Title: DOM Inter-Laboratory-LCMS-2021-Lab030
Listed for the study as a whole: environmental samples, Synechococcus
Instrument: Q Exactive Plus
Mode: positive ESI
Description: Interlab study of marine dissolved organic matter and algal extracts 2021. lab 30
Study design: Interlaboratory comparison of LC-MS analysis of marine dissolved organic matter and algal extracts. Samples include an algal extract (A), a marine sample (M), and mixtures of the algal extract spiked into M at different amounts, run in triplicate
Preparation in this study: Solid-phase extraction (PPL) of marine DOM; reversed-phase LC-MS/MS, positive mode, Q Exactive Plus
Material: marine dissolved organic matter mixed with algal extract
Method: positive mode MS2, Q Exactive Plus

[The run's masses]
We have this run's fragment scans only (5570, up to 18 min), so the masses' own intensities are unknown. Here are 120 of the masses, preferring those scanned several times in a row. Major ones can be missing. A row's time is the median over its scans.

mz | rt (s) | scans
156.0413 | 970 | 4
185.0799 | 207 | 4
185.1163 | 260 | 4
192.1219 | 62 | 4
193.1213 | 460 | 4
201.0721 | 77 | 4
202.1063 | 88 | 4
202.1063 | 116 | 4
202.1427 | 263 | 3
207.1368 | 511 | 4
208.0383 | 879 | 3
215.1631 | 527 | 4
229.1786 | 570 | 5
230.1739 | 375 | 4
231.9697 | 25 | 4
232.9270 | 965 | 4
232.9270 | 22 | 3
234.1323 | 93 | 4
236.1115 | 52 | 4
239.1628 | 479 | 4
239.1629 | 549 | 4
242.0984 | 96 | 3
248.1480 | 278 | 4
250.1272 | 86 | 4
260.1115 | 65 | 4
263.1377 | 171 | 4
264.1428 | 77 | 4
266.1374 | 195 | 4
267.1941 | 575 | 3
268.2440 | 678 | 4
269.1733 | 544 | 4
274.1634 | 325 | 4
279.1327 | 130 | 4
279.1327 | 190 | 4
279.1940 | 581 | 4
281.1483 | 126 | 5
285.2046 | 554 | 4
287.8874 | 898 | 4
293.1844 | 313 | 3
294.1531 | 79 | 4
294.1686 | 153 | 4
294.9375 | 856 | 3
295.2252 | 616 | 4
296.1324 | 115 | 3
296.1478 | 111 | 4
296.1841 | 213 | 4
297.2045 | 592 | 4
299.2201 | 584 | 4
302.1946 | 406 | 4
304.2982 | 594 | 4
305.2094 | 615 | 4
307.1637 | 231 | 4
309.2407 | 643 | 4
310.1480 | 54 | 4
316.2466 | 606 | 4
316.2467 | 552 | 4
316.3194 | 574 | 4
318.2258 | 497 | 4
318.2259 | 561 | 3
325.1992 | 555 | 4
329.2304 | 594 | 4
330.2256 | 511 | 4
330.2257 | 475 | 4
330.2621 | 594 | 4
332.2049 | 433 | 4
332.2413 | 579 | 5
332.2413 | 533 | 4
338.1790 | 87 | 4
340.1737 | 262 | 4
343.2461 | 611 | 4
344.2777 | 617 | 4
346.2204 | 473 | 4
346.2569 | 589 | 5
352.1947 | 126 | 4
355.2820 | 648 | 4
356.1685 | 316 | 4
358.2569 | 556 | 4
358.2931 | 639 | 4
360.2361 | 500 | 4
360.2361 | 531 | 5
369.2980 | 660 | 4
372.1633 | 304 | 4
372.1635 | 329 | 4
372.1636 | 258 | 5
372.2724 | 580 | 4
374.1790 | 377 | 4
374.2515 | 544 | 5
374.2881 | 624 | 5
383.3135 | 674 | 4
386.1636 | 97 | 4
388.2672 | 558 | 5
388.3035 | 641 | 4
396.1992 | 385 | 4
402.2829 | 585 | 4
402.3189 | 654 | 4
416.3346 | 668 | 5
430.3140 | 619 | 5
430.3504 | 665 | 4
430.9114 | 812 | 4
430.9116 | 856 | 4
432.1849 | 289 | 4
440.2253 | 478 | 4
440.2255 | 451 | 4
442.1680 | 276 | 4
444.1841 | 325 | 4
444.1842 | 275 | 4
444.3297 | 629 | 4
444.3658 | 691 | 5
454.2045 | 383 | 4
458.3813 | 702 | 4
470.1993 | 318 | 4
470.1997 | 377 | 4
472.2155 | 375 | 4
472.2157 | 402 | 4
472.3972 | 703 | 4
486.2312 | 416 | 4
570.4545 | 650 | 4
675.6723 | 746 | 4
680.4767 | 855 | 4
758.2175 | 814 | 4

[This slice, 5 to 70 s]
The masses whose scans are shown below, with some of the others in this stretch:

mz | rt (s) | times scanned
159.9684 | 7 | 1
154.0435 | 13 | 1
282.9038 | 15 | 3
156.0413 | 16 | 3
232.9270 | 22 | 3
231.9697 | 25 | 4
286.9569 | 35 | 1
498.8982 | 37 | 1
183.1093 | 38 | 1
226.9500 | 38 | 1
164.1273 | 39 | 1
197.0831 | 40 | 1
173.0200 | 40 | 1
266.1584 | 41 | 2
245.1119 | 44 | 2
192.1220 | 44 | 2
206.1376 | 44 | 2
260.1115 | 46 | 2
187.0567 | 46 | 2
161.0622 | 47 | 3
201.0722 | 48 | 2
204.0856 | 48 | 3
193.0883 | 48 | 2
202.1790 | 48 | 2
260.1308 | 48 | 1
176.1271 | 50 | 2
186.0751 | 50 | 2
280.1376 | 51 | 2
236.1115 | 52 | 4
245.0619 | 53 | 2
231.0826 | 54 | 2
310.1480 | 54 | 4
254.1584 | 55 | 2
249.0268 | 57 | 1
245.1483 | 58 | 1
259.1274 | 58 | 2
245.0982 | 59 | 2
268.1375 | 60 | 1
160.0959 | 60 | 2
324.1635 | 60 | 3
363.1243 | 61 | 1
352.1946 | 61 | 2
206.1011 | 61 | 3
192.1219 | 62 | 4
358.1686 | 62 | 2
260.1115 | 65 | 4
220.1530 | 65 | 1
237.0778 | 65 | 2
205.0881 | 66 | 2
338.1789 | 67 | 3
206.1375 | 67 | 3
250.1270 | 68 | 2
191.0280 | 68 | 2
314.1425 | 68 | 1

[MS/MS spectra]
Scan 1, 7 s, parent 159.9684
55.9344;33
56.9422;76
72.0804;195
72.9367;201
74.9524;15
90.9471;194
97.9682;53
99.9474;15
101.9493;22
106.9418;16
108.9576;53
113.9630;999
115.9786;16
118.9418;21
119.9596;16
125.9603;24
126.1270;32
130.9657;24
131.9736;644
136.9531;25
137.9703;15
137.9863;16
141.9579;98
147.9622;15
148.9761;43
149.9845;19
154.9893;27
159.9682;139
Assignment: Reads as inorganic or metal-containing ion. (p = 0.80)

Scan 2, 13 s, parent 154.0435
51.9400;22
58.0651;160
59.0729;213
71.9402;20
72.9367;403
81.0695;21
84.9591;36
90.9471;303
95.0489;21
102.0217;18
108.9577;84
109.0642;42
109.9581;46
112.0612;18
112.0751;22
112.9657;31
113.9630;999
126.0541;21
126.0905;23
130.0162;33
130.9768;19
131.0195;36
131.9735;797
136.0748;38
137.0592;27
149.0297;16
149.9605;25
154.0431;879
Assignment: Probably not a sample metabolite as such: iron adduct ion, FeC7H14+. (p = 0.87)

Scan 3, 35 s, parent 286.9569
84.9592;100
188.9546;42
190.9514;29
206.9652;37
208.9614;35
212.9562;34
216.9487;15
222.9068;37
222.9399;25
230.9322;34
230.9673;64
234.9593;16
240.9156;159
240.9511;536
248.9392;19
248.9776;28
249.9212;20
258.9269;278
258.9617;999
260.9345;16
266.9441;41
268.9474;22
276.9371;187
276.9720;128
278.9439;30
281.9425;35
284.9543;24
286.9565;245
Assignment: Reads as inorganic or metal-containing ion. (p = 0.80)

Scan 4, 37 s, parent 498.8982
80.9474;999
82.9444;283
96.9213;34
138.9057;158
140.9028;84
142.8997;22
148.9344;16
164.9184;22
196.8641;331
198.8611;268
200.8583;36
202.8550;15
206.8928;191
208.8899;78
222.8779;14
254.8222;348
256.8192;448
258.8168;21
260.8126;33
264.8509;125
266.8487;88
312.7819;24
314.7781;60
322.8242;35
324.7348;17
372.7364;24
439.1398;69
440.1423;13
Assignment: Reads as salt cluster ion. (p = 0.80)

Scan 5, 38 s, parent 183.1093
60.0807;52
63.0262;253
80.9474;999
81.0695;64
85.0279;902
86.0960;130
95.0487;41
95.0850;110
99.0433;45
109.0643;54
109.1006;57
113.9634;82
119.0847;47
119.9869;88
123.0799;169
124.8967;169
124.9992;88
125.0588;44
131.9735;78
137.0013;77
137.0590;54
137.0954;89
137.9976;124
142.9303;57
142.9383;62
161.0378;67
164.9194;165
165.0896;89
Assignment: The ion is C7H16N2NaO2+. Another ion of the same compound would help confirm this. Much of the strong signal is not assigned to this ion.

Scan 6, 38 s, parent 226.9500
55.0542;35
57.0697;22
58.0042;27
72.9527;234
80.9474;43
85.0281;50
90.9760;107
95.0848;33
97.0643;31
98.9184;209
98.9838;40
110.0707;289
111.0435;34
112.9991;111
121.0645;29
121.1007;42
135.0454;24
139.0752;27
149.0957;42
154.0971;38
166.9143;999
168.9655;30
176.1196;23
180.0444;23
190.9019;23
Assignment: Not annotated.

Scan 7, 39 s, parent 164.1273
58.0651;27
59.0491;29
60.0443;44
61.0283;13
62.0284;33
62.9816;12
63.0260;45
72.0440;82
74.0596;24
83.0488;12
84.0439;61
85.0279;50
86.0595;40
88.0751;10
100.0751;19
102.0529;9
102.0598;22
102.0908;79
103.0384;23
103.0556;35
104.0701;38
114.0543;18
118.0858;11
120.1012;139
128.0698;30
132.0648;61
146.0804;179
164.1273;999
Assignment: Assigned ions: 120.1012 C5H14NO2+, 102.0908 C5H12NO+, 85.0279 C4H5O2+, 84.0439 C4H6NO+, 72.0440 C3H6NO+, 60.0443 C2H6NO+. Likely formula C7H18NO3 ([M]+, ion C7H18NO3+). (p = 0.85).
Ranked candidates for C7H18NO3 [M]+:
  tris(2-hydroxyethyl)-methylazanium, C[N+](CCO)(CCO)CCO: 0.22
  none of these: 0.78

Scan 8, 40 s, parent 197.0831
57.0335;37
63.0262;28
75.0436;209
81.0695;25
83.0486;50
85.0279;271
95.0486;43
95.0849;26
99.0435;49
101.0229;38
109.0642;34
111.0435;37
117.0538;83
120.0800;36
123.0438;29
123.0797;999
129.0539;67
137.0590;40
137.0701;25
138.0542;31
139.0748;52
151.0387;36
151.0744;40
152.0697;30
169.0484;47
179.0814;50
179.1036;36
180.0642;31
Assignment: The ion is C7H17O4S+. Another ion of the same compound would help confirm this. Much of the strong signal is not assigned to this ion.

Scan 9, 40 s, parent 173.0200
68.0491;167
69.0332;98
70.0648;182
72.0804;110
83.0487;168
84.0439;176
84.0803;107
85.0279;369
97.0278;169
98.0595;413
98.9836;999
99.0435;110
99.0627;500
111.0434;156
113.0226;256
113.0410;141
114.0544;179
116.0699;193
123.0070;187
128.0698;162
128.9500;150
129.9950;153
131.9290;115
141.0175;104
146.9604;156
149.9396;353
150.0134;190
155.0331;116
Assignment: By mass alone: 97.0278 C5H5O2+, 85.0279 C4H5O2+, 84.0439 C4H6NO+, 69.0332 C4H5O+. Possible markers: 84.0439 (glutamate or glutamine fragment).

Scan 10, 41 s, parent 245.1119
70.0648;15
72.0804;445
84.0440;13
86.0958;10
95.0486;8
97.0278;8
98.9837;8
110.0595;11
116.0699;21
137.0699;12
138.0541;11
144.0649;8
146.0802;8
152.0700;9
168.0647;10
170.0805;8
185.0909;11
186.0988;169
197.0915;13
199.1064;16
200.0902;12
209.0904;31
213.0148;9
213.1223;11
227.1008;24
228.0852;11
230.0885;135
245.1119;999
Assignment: Fragments: 227.1008 C10H15N2O4+, 209.0904 C10H13N2O3+, 116.0699 C5H10NO2+, 72.0804 C4H10N+. [M+H]+ of C10H16N2O5, probably palythine, COC1C(=N)CC(O)(CO)CC1=NCC(=O)O. (p = 0.83). Class: Carboxylic acids and derivatives.
Ranked candidates for C10H16N2O5 [M+H]+:
  palythine, COC1C(=N)CC(O)(CO)CC1=NCC(=O)O: 0.83
  none of these: 0.17

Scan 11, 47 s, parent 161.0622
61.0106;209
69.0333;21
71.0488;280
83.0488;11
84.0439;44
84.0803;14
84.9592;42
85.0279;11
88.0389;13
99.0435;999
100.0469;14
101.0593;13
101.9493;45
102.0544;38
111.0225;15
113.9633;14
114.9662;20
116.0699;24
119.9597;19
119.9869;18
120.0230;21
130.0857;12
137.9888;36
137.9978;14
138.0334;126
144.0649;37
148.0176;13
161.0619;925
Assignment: Fragments: 99.0435 C5H7O2+, 71.0488 C4H7O+, 61.0106 C2H5S+. Best ion formula, uncertain: C7H13O2S+. (p = 0.75)

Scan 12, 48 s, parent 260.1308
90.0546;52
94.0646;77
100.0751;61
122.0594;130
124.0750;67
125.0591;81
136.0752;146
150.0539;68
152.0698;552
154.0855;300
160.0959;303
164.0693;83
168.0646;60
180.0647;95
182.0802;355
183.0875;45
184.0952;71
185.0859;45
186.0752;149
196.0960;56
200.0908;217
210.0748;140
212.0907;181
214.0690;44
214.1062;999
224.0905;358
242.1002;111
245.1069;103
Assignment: Likely formula C11H18N2O5 ([M+H]+, ion C11H19N2O5+). The selected precursor is its M+1 isotope peak. (p = 0.90)

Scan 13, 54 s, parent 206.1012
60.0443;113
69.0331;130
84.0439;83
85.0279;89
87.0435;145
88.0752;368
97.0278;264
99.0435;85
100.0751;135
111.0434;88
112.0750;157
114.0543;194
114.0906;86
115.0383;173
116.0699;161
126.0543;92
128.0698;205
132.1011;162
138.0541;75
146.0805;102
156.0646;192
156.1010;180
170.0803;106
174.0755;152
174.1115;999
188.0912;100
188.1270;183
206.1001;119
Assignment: Mass differences fit CH4O to 174.0755, C2H2O3 to 132.1011, C3H9NO2 to 115.0383, C6H10O4 to 60.0443. Fragments: 97.0278 C5H5O2+, 88.0752 C4H10NO+. Likely formula C8H15NO5 ([M+H]+, ion C8H16NO5+). (p = 0.94)

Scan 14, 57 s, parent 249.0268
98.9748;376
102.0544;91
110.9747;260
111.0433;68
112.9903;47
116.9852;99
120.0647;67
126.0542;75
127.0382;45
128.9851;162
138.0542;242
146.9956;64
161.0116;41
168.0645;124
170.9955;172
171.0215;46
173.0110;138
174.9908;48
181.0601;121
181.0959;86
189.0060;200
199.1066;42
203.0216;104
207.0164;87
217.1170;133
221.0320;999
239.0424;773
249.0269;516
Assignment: Probably not a sample metabolite as such: calcium adduct ion, CaC7H13O7+. (p = 0.84)

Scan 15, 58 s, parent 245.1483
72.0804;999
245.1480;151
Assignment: The ion is C11H21N2O4+. A better scan would help confirm this. (p = 0.96)

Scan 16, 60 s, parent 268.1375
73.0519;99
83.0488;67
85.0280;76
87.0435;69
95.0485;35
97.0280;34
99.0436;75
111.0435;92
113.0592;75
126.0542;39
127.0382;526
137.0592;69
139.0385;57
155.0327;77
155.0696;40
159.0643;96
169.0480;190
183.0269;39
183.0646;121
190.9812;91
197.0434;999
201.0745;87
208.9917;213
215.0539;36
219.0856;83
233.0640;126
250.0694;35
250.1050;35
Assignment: Best ion formula, uncertain: C10H22NO7+. Another ion of the same compound would help confirm this.

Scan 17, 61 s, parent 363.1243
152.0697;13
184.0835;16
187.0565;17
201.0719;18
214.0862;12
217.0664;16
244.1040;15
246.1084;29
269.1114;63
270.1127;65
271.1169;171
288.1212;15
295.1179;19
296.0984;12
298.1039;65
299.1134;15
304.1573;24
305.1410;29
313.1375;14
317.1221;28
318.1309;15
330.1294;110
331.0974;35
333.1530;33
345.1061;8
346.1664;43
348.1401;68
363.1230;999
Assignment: Mass differences fit CH4O to 331.0974, C6H10O5 to 201.0719. Assigned ions: 331.0974 C12H20NaO9+, 271.1169 C13H19O6+. Likely formula C13H24O10 ([M+Na]+, ion C13H24NaO10+).

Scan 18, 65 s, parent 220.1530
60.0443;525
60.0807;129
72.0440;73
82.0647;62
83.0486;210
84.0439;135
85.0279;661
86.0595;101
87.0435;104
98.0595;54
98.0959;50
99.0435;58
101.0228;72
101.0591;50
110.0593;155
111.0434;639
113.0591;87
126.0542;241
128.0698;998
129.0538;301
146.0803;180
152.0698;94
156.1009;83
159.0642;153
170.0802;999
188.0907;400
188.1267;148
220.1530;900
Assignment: Mass differences fit CH4O to 188.1267. Assigned ions: 111.0434 C6H7O2+, 85.0279 C4H5O2+. Likely formula C10H21NO4 ([M+H]+, ion C10H22NO4+).

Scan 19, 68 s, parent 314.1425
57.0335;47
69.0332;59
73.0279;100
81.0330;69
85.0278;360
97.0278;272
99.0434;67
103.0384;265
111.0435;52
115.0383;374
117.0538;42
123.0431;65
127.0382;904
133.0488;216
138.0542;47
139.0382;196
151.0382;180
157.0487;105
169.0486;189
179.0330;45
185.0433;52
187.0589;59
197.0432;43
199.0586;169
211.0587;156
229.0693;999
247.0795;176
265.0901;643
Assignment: Assigned product ions: 229.0693 C10H13O6+, 127.0382 C6H7O3+. Tentatively COC(=O)C1(OC)CC(O)C(O)C(C(O)C(O)CO)O1 or a related isomer (C11H20O9, [M+NH4]+). (p = 0.50). Class: Organooxygen compounds.
Ranked candidates for C11H20O9 [M+NH4]+:
  COC(=O)C1(OC)CC(O)C(O)C(C(O)C(O)CO)O1: 0.20
  none of these: 0.80

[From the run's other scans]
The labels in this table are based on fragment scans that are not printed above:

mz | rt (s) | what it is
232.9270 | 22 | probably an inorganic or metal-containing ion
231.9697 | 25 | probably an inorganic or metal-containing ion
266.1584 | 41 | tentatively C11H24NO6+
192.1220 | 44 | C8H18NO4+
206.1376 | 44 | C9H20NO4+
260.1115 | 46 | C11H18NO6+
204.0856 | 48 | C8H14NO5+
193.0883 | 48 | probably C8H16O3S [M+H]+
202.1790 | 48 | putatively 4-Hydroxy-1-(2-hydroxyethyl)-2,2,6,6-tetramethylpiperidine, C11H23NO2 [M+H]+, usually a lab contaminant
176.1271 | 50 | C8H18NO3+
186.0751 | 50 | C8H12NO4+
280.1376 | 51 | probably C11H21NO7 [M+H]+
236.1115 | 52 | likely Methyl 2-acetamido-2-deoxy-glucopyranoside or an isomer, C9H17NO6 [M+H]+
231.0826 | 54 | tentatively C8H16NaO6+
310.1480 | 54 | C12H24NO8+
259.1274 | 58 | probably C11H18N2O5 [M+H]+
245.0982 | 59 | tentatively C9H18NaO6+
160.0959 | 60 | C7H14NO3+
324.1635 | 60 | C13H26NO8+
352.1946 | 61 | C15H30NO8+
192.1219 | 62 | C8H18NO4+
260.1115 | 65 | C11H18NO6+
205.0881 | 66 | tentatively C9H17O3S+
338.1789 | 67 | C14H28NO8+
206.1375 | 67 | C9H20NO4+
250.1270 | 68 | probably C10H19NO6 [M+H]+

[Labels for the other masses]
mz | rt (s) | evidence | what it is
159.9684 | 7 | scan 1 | probably an inorganic or metal-containing ion
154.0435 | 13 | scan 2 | probably an iron adduct ion
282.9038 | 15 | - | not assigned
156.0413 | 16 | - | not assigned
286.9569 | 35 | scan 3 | probably an inorganic or metal-containing ion
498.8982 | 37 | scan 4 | probably a salt cluster ion
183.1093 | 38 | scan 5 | probably C7H16N2NaO2+ (the spectrum may be mixed)
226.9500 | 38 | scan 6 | not assigned
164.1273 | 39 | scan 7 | probably C7H18NO3 [M]+
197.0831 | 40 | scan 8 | probably C7H17O4S+ (the spectrum may be mixed)
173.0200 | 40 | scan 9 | not assigned
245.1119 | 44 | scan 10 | likely palythine, C10H16N2O5 [M+H]+
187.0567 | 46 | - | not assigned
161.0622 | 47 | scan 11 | tentatively C7H13O2S+
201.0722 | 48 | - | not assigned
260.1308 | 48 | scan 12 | perhaps an isotope peak of C11H19N2O5+
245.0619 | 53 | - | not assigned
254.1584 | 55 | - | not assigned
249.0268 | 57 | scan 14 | probably a calcium adduct ion
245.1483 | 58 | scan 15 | probably C11H21N2O4+
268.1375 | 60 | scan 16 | tentatively C10H22NO7+
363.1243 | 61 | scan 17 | probably C13H24O10 [M+Na]+
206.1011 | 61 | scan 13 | probably C8H15NO5 [M+H]+
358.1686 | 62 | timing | probably [M+NH4]+ of the molecule that gives 363.1243 (C13H24O10)
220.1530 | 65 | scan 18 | probably C10H21NO4 [M+H]+
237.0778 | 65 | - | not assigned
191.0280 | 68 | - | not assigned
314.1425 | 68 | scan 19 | tentatively COC(=O)C1(OC)CC(O)C(O)C(C(O)C(O)CO)O1 or an isomer, C11H20O9 [M+NH4]+

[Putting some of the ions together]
- At 61 s, 2 masses probably come from one molecule, C13H24O10: 363.1243 [M+Na]+ and 358.1686 [M+NH4]+.